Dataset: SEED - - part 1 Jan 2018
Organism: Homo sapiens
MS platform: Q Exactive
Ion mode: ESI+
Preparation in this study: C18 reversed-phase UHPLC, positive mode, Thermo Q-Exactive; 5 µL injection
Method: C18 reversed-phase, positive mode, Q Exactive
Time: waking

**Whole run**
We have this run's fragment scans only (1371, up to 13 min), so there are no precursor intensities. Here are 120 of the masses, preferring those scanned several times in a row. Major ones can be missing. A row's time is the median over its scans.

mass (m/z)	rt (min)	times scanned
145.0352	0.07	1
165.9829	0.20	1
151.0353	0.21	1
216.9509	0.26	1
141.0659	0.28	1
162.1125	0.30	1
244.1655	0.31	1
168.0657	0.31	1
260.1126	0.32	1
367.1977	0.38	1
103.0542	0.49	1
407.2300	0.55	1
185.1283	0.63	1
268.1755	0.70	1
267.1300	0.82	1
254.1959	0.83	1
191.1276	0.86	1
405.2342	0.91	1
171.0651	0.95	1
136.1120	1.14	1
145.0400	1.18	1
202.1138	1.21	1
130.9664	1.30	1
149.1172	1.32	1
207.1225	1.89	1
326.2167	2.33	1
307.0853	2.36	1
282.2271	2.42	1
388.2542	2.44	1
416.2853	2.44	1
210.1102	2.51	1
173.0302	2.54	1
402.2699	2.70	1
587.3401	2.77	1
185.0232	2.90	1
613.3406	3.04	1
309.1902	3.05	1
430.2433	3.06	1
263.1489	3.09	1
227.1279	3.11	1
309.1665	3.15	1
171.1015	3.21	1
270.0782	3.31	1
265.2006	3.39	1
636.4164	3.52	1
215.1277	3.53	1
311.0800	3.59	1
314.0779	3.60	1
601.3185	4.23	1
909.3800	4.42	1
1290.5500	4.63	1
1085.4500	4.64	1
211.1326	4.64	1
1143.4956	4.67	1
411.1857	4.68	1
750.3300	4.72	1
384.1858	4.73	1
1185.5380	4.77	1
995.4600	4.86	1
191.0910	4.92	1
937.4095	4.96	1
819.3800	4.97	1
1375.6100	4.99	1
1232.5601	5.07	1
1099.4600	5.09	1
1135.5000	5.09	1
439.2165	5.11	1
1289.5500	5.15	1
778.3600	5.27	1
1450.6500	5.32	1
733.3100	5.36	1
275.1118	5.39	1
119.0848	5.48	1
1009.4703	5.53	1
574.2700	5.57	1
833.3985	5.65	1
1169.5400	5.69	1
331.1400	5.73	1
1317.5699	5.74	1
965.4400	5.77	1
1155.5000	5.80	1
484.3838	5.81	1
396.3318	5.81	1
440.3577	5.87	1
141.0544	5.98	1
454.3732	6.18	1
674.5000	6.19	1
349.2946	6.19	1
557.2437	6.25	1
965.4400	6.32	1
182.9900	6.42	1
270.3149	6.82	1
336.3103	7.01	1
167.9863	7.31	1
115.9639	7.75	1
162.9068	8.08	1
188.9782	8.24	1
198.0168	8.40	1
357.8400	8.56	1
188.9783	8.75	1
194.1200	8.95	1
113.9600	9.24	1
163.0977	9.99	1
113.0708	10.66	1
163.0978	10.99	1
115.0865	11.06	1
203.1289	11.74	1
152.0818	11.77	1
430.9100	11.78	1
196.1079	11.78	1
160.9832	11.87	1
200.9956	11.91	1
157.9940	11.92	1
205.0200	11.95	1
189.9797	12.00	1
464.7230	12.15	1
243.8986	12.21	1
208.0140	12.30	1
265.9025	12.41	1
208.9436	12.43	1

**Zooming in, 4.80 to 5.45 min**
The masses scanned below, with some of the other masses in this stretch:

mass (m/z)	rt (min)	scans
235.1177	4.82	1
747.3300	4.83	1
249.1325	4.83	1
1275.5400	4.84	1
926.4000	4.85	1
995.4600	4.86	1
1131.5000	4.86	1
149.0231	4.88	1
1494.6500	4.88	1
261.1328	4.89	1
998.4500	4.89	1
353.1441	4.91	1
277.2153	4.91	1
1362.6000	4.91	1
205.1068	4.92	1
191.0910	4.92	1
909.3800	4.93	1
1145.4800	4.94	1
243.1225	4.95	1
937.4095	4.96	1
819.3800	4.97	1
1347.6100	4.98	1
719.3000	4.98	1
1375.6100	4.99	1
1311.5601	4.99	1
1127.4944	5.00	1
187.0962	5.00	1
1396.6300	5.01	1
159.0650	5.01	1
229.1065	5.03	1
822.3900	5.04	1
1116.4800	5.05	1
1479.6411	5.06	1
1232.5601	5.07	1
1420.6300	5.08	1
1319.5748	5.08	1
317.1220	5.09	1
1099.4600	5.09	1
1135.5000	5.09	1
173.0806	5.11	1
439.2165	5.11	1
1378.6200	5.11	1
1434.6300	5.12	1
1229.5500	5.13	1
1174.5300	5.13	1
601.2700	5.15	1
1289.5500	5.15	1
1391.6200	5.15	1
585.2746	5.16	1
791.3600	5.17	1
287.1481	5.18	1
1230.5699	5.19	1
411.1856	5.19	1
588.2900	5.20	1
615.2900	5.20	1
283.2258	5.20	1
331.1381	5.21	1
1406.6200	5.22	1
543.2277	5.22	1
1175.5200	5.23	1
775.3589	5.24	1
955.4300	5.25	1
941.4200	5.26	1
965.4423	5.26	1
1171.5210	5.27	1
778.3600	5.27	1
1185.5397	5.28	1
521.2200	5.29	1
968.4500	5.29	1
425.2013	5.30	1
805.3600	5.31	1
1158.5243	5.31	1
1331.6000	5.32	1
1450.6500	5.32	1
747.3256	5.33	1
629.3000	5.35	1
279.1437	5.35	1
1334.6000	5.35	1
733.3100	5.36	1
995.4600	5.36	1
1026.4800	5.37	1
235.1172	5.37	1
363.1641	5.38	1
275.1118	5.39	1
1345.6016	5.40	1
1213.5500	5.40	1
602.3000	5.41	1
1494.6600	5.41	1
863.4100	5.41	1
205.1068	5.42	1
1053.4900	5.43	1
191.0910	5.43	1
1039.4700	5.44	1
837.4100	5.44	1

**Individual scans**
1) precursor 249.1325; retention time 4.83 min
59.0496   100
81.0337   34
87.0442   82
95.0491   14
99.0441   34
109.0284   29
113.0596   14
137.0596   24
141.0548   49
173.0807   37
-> Ion formula probably C11H21O6+. (p = 0.85).
Annotated peaks: 59.0496: C3H7O+; 81.0337: C5H5O+; 87.0442: C4H7O2+; 95.0491: C6H7O+; 99.0441: C5H7O2+; 109.0284: C6H5O2+; 113.0596: C6H9O2+; 137.0596: C8H9O2+; 173.0807: C8H13O4+ loss of C3H8O2

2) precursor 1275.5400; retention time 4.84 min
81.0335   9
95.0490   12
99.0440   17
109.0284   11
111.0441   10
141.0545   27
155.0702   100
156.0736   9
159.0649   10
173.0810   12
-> Small ions: 173.0810 C8H13O4+, 155.0702 C8H11O3+, 141.0545 C7H9O3+, 111.0441 C6H7O2+, 109.0284 C6H5O2+, 99.0440 C5H7O2+, 95.0490 C6H7O+, 81.0335 C5H5O+.

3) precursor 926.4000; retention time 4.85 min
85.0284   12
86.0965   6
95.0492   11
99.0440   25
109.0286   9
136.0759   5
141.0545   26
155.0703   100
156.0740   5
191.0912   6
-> Small ions: 155.0703 C8H11O3+, 141.0545 C7H9O3+, 136.0759 C8H10NO+, 109.0286 C6H5O2+, 99.0440 C5H7O2+, 95.0492 C6H7O+, 86.0965 C5H12N+, 85.0284 C4H5O2+.

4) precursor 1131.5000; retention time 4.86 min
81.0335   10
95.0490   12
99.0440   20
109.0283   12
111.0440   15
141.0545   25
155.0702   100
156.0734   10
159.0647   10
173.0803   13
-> Small ions: 155.0702 C8H11O3+, 141.0545 C7H9O3+, 111.0440 C6H7O2+, 109.0283 C6H5O2+, 99.0440 C5H7O2+, 95.0490 C6H7O+, 81.0335 C5H5O+.

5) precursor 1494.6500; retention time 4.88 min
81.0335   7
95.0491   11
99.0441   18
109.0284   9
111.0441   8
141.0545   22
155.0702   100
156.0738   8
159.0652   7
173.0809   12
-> Small ions: 173.0809 C8H13O4+, 159.0652 C7H11O4+, 155.0702 C8H11O3+, 141.0545 C7H9O3+, 111.0441 C6H7O2+, 109.0284 C6H5O2+, 99.0441 C5H7O2+, 95.0491 C6H7O+, 81.0335 C5H5O+.

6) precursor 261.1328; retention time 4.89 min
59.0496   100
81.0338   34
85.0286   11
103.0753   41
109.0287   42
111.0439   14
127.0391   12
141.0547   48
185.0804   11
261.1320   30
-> Ion formula probably C12H21O6+. (p = 0.72).
Annotated peaks: 59.0496: C3H7O+; 81.0338: C5H5O+; 85.0286: C4H5O2+; 103.0753: C5H11O2+; 109.0287: C6H5O2+; 111.0439: C6H7O2+; 127.0391: C6H7O3+; 141.0547: C7H9O3+; 185.0804: C9H13O4+ loss of C3H8O2; 261.1320: precursor

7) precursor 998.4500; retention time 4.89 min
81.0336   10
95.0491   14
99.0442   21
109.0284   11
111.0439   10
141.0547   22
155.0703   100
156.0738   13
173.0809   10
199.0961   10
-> Small ions: 173.0809 C8H13O4+, 155.0703 C8H11O3+, 141.0547 C7H9O3+, 111.0439 C6H7O2+, 109.0284 C6H5O2+, 99.0442 C5H7O2+, 95.0491 C6H7O+, 81.0336 C5H5O+.

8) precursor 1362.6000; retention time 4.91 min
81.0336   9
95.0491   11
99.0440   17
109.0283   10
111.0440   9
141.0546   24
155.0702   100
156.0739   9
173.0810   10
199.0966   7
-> Small ions: 173.0810 C8H13O4+, 155.0702 C8H11O3+, 141.0546 C7H9O3+, 111.0440 C6H7O2+, 109.0283 C6H5O2+, 99.0440 C5H7O2+, 95.0491 C6H7O+, 81.0336 C5H5O+.

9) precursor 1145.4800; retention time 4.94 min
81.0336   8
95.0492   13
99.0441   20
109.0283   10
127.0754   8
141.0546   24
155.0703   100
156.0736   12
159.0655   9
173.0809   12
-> Small ions: 173.0809 C8H13O4+, 159.0655 C7H11O4+, 155.0703 C8H11O3+, 141.0546 C7H9O3+, 127.0754 C7H11O2+, 109.0283 C6H5O2+, 99.0441 C5H7O2+, 95.0492 C6H7O+, 81.0336 C5H5O+.

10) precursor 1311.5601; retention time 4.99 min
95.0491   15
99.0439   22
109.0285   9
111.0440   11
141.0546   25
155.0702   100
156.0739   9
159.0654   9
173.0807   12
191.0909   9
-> Small ions: 173.0807 C8H13O4+, 159.0654 C7H11O4+, 155.0702 C8H11O3+, 141.0546 C7H9O3+, 111.0440 C6H7O2+, 109.0285 C6H5O2+, 99.0439 C5H7O2+, 95.0491 C6H7O+.

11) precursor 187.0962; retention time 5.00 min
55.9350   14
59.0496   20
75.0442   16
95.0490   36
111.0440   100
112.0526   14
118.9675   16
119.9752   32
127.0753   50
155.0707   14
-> Ion C9H15O4+, likely [M+H]+ of C9H14O4; structure open. (p = 0.78).
Annotated peaks: 59.0496: C3H7O+; 75.0442: C3H7O2+; 95.0490: C6H7O+ loss of C3H8O3; 111.0440: C6H7O2+ loss of C3H8O2; 127.0753: C7H11O2+ loss of C2H4O2; 155.0707: C8H11O3+ loss of CH4O

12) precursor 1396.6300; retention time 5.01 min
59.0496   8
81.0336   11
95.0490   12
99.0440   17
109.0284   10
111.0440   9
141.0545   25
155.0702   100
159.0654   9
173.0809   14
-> Small ions: 173.0809 C8H13O4+, 159.0654 C7H11O4+, 155.0702 C8H11O3+, 141.0545 C7H9O3+, 111.0440 C6H7O2+, 109.0284 C6H5O2+, 99.0440 C5H7O2+, 95.0490 C6H7O+, 81.0336 C5H5O+, 59.0496 C3H7O+.

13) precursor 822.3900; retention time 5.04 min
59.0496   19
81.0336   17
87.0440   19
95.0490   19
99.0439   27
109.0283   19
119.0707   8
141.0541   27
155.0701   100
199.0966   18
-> Small ions: 155.0701 C8H11O3+, 119.0707 C5H11O3+, 109.0283 C6H5O2+, 99.0439 C5H7O2+, 95.0490 C6H7O+, 87.0440 C4H7O2+, 81.0336 C5H5O+, 59.0496 C3H7O+.

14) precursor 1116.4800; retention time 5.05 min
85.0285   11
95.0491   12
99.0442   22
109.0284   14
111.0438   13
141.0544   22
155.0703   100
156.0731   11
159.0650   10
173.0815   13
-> Small ions: 155.0703 C8H11O3+, 141.0544 C7H9O3+, 111.0438 C6H7O2+, 109.0284 C6H5O2+, 99.0442 C5H7O2+, 95.0491 C6H7O+, 85.0285 C4H5O2+.

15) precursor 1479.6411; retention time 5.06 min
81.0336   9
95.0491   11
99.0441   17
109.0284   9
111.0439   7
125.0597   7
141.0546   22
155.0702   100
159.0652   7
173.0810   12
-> Small ions: 173.0810 C8H13O4+, 159.0652 C7H11O4+, 155.0702 C8H11O3+, 141.0546 C7H9O3+, 125.0597 C7H9O2+, 111.0439 C6H7O2+, 109.0284 C6H5O2+, 99.0441 C5H7O2+, 95.0491 C6H7O+, 81.0336 C5H5O+.

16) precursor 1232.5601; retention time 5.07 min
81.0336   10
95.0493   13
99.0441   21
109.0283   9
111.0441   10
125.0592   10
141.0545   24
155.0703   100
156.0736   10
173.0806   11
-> Small ions: 155.0703 C8H11O3+, 141.0545 C7H9O3+, 111.0441 C6H7O2+, 109.0283 C6H5O2+, 99.0441 C5H7O2+, 95.0493 C6H7O+, 81.0336 C5H5O+.

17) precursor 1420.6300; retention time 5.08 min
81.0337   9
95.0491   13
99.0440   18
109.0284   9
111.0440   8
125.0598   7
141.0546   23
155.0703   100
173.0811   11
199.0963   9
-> Small ions: 173.0811 C8H13O4+, 155.0703 C8H11O3+, 141.0546 C7H9O3+, 125.0598 C7H9O2+, 111.0440 C6H7O2+, 109.0284 C6H5O2+, 99.0440 C5H7O2+, 95.0491 C6H7O+, 81.0337 C5H5O+.

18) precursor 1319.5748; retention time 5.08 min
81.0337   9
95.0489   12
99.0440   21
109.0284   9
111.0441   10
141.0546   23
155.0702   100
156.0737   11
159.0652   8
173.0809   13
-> Small ions: 173.0809 C8H13O4+, 159.0652 C7H11O4+, 155.0702 C8H11O3+, 141.0546 C7H9O3+, 111.0441 C6H7O2+, 109.0284 C6H5O2+, 99.0440 C5H7O2+, 95.0489 C6H7O+, 81.0337 C5H5O+.

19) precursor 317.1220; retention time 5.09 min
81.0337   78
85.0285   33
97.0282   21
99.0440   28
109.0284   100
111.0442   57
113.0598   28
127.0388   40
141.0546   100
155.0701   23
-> Ion formula probably C14H21O8+. (p = 0.81).
Annotated peaks: 81.0337: C5H5O+; 85.0285: C4H5O2+; 97.0282: C5H5O2+; 99.0440: C5H7O2+; 109.0284: C6H5O2+; 111.0442: C6H7O2+; 113.0598: C6H9O2+; 127.0388: C6H7O3+; 141.0546: C7H9O3+; 155.0701: C8H11O3+

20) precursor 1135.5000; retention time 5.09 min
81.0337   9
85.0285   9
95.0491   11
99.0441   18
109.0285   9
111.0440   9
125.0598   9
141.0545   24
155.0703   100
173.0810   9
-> Small ions: 173.0810 C8H13O4+, 155.0703 C8H11O3+, 141.0545 C7H9O3+, 125.0598 C7H9O2+, 111.0440 C6H7O2+, 109.0285 C6H5O2+, 99.0441 C5H7O2+, 95.0491 C6H7O+, 85.0285 C4H5O2+, 81.0337 C5H5O+.

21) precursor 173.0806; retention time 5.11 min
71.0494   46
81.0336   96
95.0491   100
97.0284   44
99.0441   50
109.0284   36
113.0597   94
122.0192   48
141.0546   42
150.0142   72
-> Composition C8H13O4+; not identified further. (p = 1.00).
Annotated peaks: 71.0494: C4H7O+; 81.0336: C5H5O+ loss of C3H8O3; 95.0491: C6H7O+ loss of C2H6O3; 97.0284: C5H5O2+ loss of C3H8O2; 99.0441: C5H7O2+ loss of C3H6O2; 109.0284: C6H5O2+; 113.0597: C6H9O2+ loss of C2H4O2; 141.0546: C7H9O3+ loss of CH4O

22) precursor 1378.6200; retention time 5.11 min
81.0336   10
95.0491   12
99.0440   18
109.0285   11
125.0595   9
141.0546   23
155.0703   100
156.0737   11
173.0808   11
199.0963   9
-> Small ions: 173.0808 C8H13O4+, 155.0703 C8H11O3+, 141.0546 C7H9O3+, 125.0595 C7H9O2+, 109.0285 C6H5O2+, 99.0440 C5H7O2+, 95.0491 C6H7O+, 81.0336 C5H5O+.

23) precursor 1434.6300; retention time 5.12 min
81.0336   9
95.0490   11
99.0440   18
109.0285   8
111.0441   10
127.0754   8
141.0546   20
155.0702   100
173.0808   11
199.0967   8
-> Small ions: 173.0808 C8H13O4+, 155.0702 C8H11O3+, 141.0546 C7H9O3+, 127.0754 C7H11O2+, 111.0441 C6H7O2+, 109.0285 C6H5O2+, 99.0440 C5H7O2+, 95.0490 C6H7O+, 81.0336 C5H5O+.

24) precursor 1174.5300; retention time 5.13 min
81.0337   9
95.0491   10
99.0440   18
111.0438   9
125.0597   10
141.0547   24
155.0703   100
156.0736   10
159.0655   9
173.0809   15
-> Small ions: 173.0809 C8H13O4+, 159.0655 C7H11O4+, 155.0703 C8H11O3+, 141.0547 C7H9O3+, 125.0597 C7H9O2+, 111.0438 C6H7O2+, 99.0440 C5H7O2+, 95.0491 C6H7O+, 81.0337 C5H5O+.

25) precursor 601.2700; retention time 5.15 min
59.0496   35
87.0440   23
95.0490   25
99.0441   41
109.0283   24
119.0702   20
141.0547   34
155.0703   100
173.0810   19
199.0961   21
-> Ion formula probably C25H45O16+. (p = 0.64).
Annotated peaks: 59.0496: C3H7O+; 87.0440: C4H7O2+; 95.0490: C6H7O+; 99.0441: C5H7O2+; 109.0283: C6H5O2+; 119.0702: C5H11O3+; 141.0547: C7H9O3+; 155.0703: C8H11O3+; 173.0810: C8H13O4+; 199.0961: C10H15O4+

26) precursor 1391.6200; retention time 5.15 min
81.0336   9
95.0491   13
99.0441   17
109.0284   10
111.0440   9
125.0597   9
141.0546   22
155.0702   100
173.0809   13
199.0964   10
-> Small ions: 173.0809 C8H13O4+, 155.0702 C8H11O3+, 141.0546 C7H9O3+, 125.0597 C7H9O2+, 111.0440 C6H7O2+, 109.0284 C6H5O2+, 99.0441 C5H7O2+, 95.0491 C6H7O+, 81.0336 C5H5O+.

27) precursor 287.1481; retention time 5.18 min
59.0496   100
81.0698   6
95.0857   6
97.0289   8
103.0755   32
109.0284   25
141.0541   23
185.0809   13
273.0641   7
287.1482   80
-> Formula candidates: C14H23O6+, score 0.63. Top candidate: [M+H]+ of C14H22O6. Under C14H23O6+: fragments: 185.0809 C9H13O4+, 141.0541 C7H9O3+, 109.0284 C6H5O2+, 103.0755 C5H11O2+, 97.0289 C5H5O2+, 95.0857 C7H11+, 81.0698 C6H9+, 59.0496 C3H7O+.

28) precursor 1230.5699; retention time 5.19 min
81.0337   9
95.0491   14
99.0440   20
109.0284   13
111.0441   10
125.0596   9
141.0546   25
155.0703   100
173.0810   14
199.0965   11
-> Small ions: 173.0810 C8H13O4+, 155.0703 C8H11O3+, 141.0546 C7H9O3+, 125.0596 C7H9O2+, 111.0441 C6H7O2+, 109.0284 C6H5O2+, 99.0440 C5H7O2+, 95.0491 C6H7O+, 81.0337 C5H5O+.

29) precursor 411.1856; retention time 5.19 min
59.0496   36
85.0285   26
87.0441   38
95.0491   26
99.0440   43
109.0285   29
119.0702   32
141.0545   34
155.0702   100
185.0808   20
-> Ion formula probably C17H31O11+. (p = 0.79).
Annotated peaks: 59.0496: C3H7O+; 85.0285: C4H5O2+; 87.0441: C4H7O2+; 95.0491: C6H7O+; 99.0440: C5H7O2+; 109.0285: C6H5O2+; 119.0702: C5H11O3+; 141.0545: C7H9O3+; 155.0702: C8H11O3+; 185.0808: C9H13O4+

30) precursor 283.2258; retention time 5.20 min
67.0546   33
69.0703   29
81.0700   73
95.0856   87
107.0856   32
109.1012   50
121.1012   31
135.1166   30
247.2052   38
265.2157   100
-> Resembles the [M+H-H2O]+ spectrum of FA 16:1 (m/z 237.2213); the precursor differs by +CH2O2. Ion formula C17H31O3+. The link is tentative.
Annotated peaks: 67.0546: C5H7+; 69.0703: C5H9+; 81.0700: C6H9+; 95.0856: C7H11+; 107.0856: C8H11+; 109.1012: C8H13+; 121.1012: C9H13+; 135.1166: C10H15+; 265.2157: C17H29O2+ loss of H2O

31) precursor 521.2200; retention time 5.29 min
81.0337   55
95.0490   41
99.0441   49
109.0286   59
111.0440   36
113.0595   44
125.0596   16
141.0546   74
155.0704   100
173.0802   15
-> Composition C23H37O13+; not identified further. (p = 0.93).
Annotated peaks: 81.0337: C5H5O+; 95.0490: C6H7O+; 99.0441: C5H7O2+; 109.0286: C6H5O2+; 111.0440: C6H7O2+; 113.0595: C6H9O2+; 125.0596: C7H9O2+; 141.0546: C7H9O3+; 155.0704: C8H11O3+; 173.0802: C8H13O4+

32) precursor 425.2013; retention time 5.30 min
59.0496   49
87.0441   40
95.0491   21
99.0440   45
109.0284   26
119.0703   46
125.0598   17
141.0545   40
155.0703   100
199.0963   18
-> Ion formula probably C18H33O11+. (p = 0.71).
Annotated peaks: 59.0496: C3H7O+; 87.0441: C4H7O2+; 95.0491: C6H7O+; 99.0440: C5H7O2+; 109.0284: C6H5O2+; 119.0703: C5H11O3+; 125.0598: C7H9O2+; 141.0545: C7H9O3+; 155.0703: C8H11O3+; 199.0963: C10H15O4+

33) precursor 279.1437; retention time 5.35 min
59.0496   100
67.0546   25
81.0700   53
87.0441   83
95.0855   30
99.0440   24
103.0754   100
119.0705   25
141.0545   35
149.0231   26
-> Ion formula probably C12H23O7+. This ion alone may not settle the call. (p = 0.70).
Annotated peaks: 59.0496: C3H7O+; 67.0546: C5H7+; 81.0700: C6H9+; 87.0441: C4H7O2+; 95.0855: C7H11+; 99.0440: C5H7O2+; 103.0754: C5H11O2+; 119.0705: C5H11O3+; 141.0545: C7H9O3+; 149.0231: C8H5O3+

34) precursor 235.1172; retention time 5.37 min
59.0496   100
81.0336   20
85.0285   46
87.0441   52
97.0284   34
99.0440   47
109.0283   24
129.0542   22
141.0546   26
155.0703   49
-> Composition C10H19O6+; not identified further. (p = 0.99).
Annotated peaks: 59.0496: C3H7O+; 81.0336: C5H5O+; 85.0285: C4H5O2+; 87.0441: C4H7O2+; 97.0284: C5H5O2+; 99.0440: C5H7O2+; 109.0283: C6H5O2+; 129.0542: C6H9O3+; 141.0546: C7H9O3+; 155.0703: C8H11O3+

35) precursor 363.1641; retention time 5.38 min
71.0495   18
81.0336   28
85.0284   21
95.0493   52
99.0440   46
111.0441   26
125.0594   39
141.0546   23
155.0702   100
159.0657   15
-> Composition C16H27O9+; not identified further. (p = 0.98).
Annotated peaks: 71.0495: C4H7O+; 81.0336: C5H5O+; 85.0284: C4H5O2+; 95.0493: C6H7O+; 99.0440: C5H7O2+; 111.0441: C6H7O2+; 125.0594: C7H9O2+; 141.0546: C7H9O3+; 155.0702: C8H11O3+; 159.0657: C7H11O4+

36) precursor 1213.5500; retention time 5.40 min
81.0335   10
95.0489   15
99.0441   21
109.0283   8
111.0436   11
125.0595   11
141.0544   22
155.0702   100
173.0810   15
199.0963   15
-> Small ions: 173.0810 C8H13O4+, 155.0702 C8H11O3+, 141.0544 C7H9O3+, 125.0595 C7H9O2+, 111.0436 C6H7O2+, 109.0283 C6H5O2+, 99.0441 C5H7O2+, 95.0489 C6H7O+, 81.0335 C5H5O+.

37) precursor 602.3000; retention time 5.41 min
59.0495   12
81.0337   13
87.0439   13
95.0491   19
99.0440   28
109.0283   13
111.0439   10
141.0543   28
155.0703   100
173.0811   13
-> Ion C25H48NO15+, likely [M+NH4]+ of C25H44O15; structure open. (p = 0.86).
Annotated peaks: 59.0495: C3H7O+; 81.0337: C5H5O+; 87.0439: C4H7O2+; 95.0491: C6H7O+; 99.0440: C5H7O2+; 109.0283: C6H5O2+; 111.0439: C6H7O2+; 141.0543: C7H9O3+; 155.0703: C8H11O3+; 173.0811: C8H13O4+

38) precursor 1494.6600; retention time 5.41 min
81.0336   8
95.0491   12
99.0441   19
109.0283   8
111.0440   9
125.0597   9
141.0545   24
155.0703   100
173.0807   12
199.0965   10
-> Small ions: 173.0807 C8H13O4+, 155.0703 C8H11O3+, 141.0545 C7H9O3+, 125.0597 C7H9O2+, 111.0440 C6H7O2+, 109.0283 C6H5O2+, 99.0441 C5H7O2+, 95.0491 C6H7O+, 81.0336 C5H5O+.

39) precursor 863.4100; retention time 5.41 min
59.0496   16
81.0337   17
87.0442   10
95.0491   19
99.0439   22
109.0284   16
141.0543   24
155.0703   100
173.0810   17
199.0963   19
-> Small ions: 173.0810 C8H13O4+, 155.0703 C8H11O3+, 141.0543 C7H9O3+, 109.0284 C6H5O2+, 99.0439 C5H7O2+, 95.0491 C6H7O+, 87.0442 C4H7O2+, 81.0337 C5H5O+, 59.0496 C3H7O+.

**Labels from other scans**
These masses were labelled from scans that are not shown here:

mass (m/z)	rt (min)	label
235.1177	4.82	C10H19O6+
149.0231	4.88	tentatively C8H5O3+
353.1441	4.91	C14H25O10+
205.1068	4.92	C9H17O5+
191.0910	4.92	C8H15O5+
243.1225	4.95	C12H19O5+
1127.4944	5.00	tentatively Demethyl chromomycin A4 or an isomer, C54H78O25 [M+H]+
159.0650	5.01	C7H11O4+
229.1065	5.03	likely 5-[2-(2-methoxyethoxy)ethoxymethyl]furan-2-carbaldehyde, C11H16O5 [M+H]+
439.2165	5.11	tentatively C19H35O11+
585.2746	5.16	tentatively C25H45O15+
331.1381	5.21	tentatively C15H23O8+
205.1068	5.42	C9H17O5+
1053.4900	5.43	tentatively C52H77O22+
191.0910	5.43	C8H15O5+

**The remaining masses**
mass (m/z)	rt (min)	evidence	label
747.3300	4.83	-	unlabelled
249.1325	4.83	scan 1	tentatively C11H21O6+
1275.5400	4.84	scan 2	unlabelled
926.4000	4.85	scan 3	unlabelled
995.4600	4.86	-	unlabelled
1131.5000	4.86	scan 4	unlabelled
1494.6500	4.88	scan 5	unlabelled
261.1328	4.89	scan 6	tentatively C12H21O6+
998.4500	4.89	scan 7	unlabelled
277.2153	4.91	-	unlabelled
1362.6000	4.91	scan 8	unlabelled
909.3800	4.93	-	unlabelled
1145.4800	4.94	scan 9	unlabelled
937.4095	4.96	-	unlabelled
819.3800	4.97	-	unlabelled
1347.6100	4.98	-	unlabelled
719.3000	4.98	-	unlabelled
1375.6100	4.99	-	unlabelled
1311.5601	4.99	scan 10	unlabelled
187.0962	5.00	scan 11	probably C9H14O4 [M+H]+
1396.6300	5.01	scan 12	unlabelled
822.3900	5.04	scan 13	unlabelled
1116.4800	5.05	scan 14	unlabelled
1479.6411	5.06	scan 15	unlabelled
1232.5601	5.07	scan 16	unlabelled
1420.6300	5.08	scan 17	unlabelled
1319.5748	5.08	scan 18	unlabelled
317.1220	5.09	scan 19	tentatively C14H21O8+
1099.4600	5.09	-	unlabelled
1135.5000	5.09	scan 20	unlabelled
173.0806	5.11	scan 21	C8H13O4+
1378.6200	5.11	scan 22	unlabelled
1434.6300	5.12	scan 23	unlabelled
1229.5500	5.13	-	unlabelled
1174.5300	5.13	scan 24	unlabelled
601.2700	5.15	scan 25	tentatively C25H45O16+
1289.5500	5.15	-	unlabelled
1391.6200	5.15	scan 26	unlabelled
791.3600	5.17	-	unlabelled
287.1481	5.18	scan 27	unlabelled
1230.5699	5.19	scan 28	unlabelled
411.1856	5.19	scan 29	tentatively C17H31O11+
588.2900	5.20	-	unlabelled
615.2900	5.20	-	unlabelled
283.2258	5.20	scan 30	C17H31O3+
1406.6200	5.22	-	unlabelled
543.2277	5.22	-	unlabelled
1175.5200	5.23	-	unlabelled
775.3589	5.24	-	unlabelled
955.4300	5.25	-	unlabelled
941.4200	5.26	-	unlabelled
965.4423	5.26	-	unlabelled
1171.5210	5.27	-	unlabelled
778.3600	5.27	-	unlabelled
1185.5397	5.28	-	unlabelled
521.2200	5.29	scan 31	C23H37O13+
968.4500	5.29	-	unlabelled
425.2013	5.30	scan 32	tentatively C18H33O11+
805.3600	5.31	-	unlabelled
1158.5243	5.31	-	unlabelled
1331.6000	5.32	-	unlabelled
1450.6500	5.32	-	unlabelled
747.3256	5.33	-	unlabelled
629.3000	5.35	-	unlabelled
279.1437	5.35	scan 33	tentatively C12H23O7+
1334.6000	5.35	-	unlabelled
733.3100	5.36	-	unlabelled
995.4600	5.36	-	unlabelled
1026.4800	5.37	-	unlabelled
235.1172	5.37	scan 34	C10H19O6+
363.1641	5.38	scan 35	C16H27O9+
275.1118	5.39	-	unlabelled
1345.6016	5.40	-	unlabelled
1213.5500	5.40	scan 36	unlabelled
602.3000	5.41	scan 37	probably C25H44O15 [M+NH4]+
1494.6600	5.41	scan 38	unlabelled
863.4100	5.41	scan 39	unlabelled
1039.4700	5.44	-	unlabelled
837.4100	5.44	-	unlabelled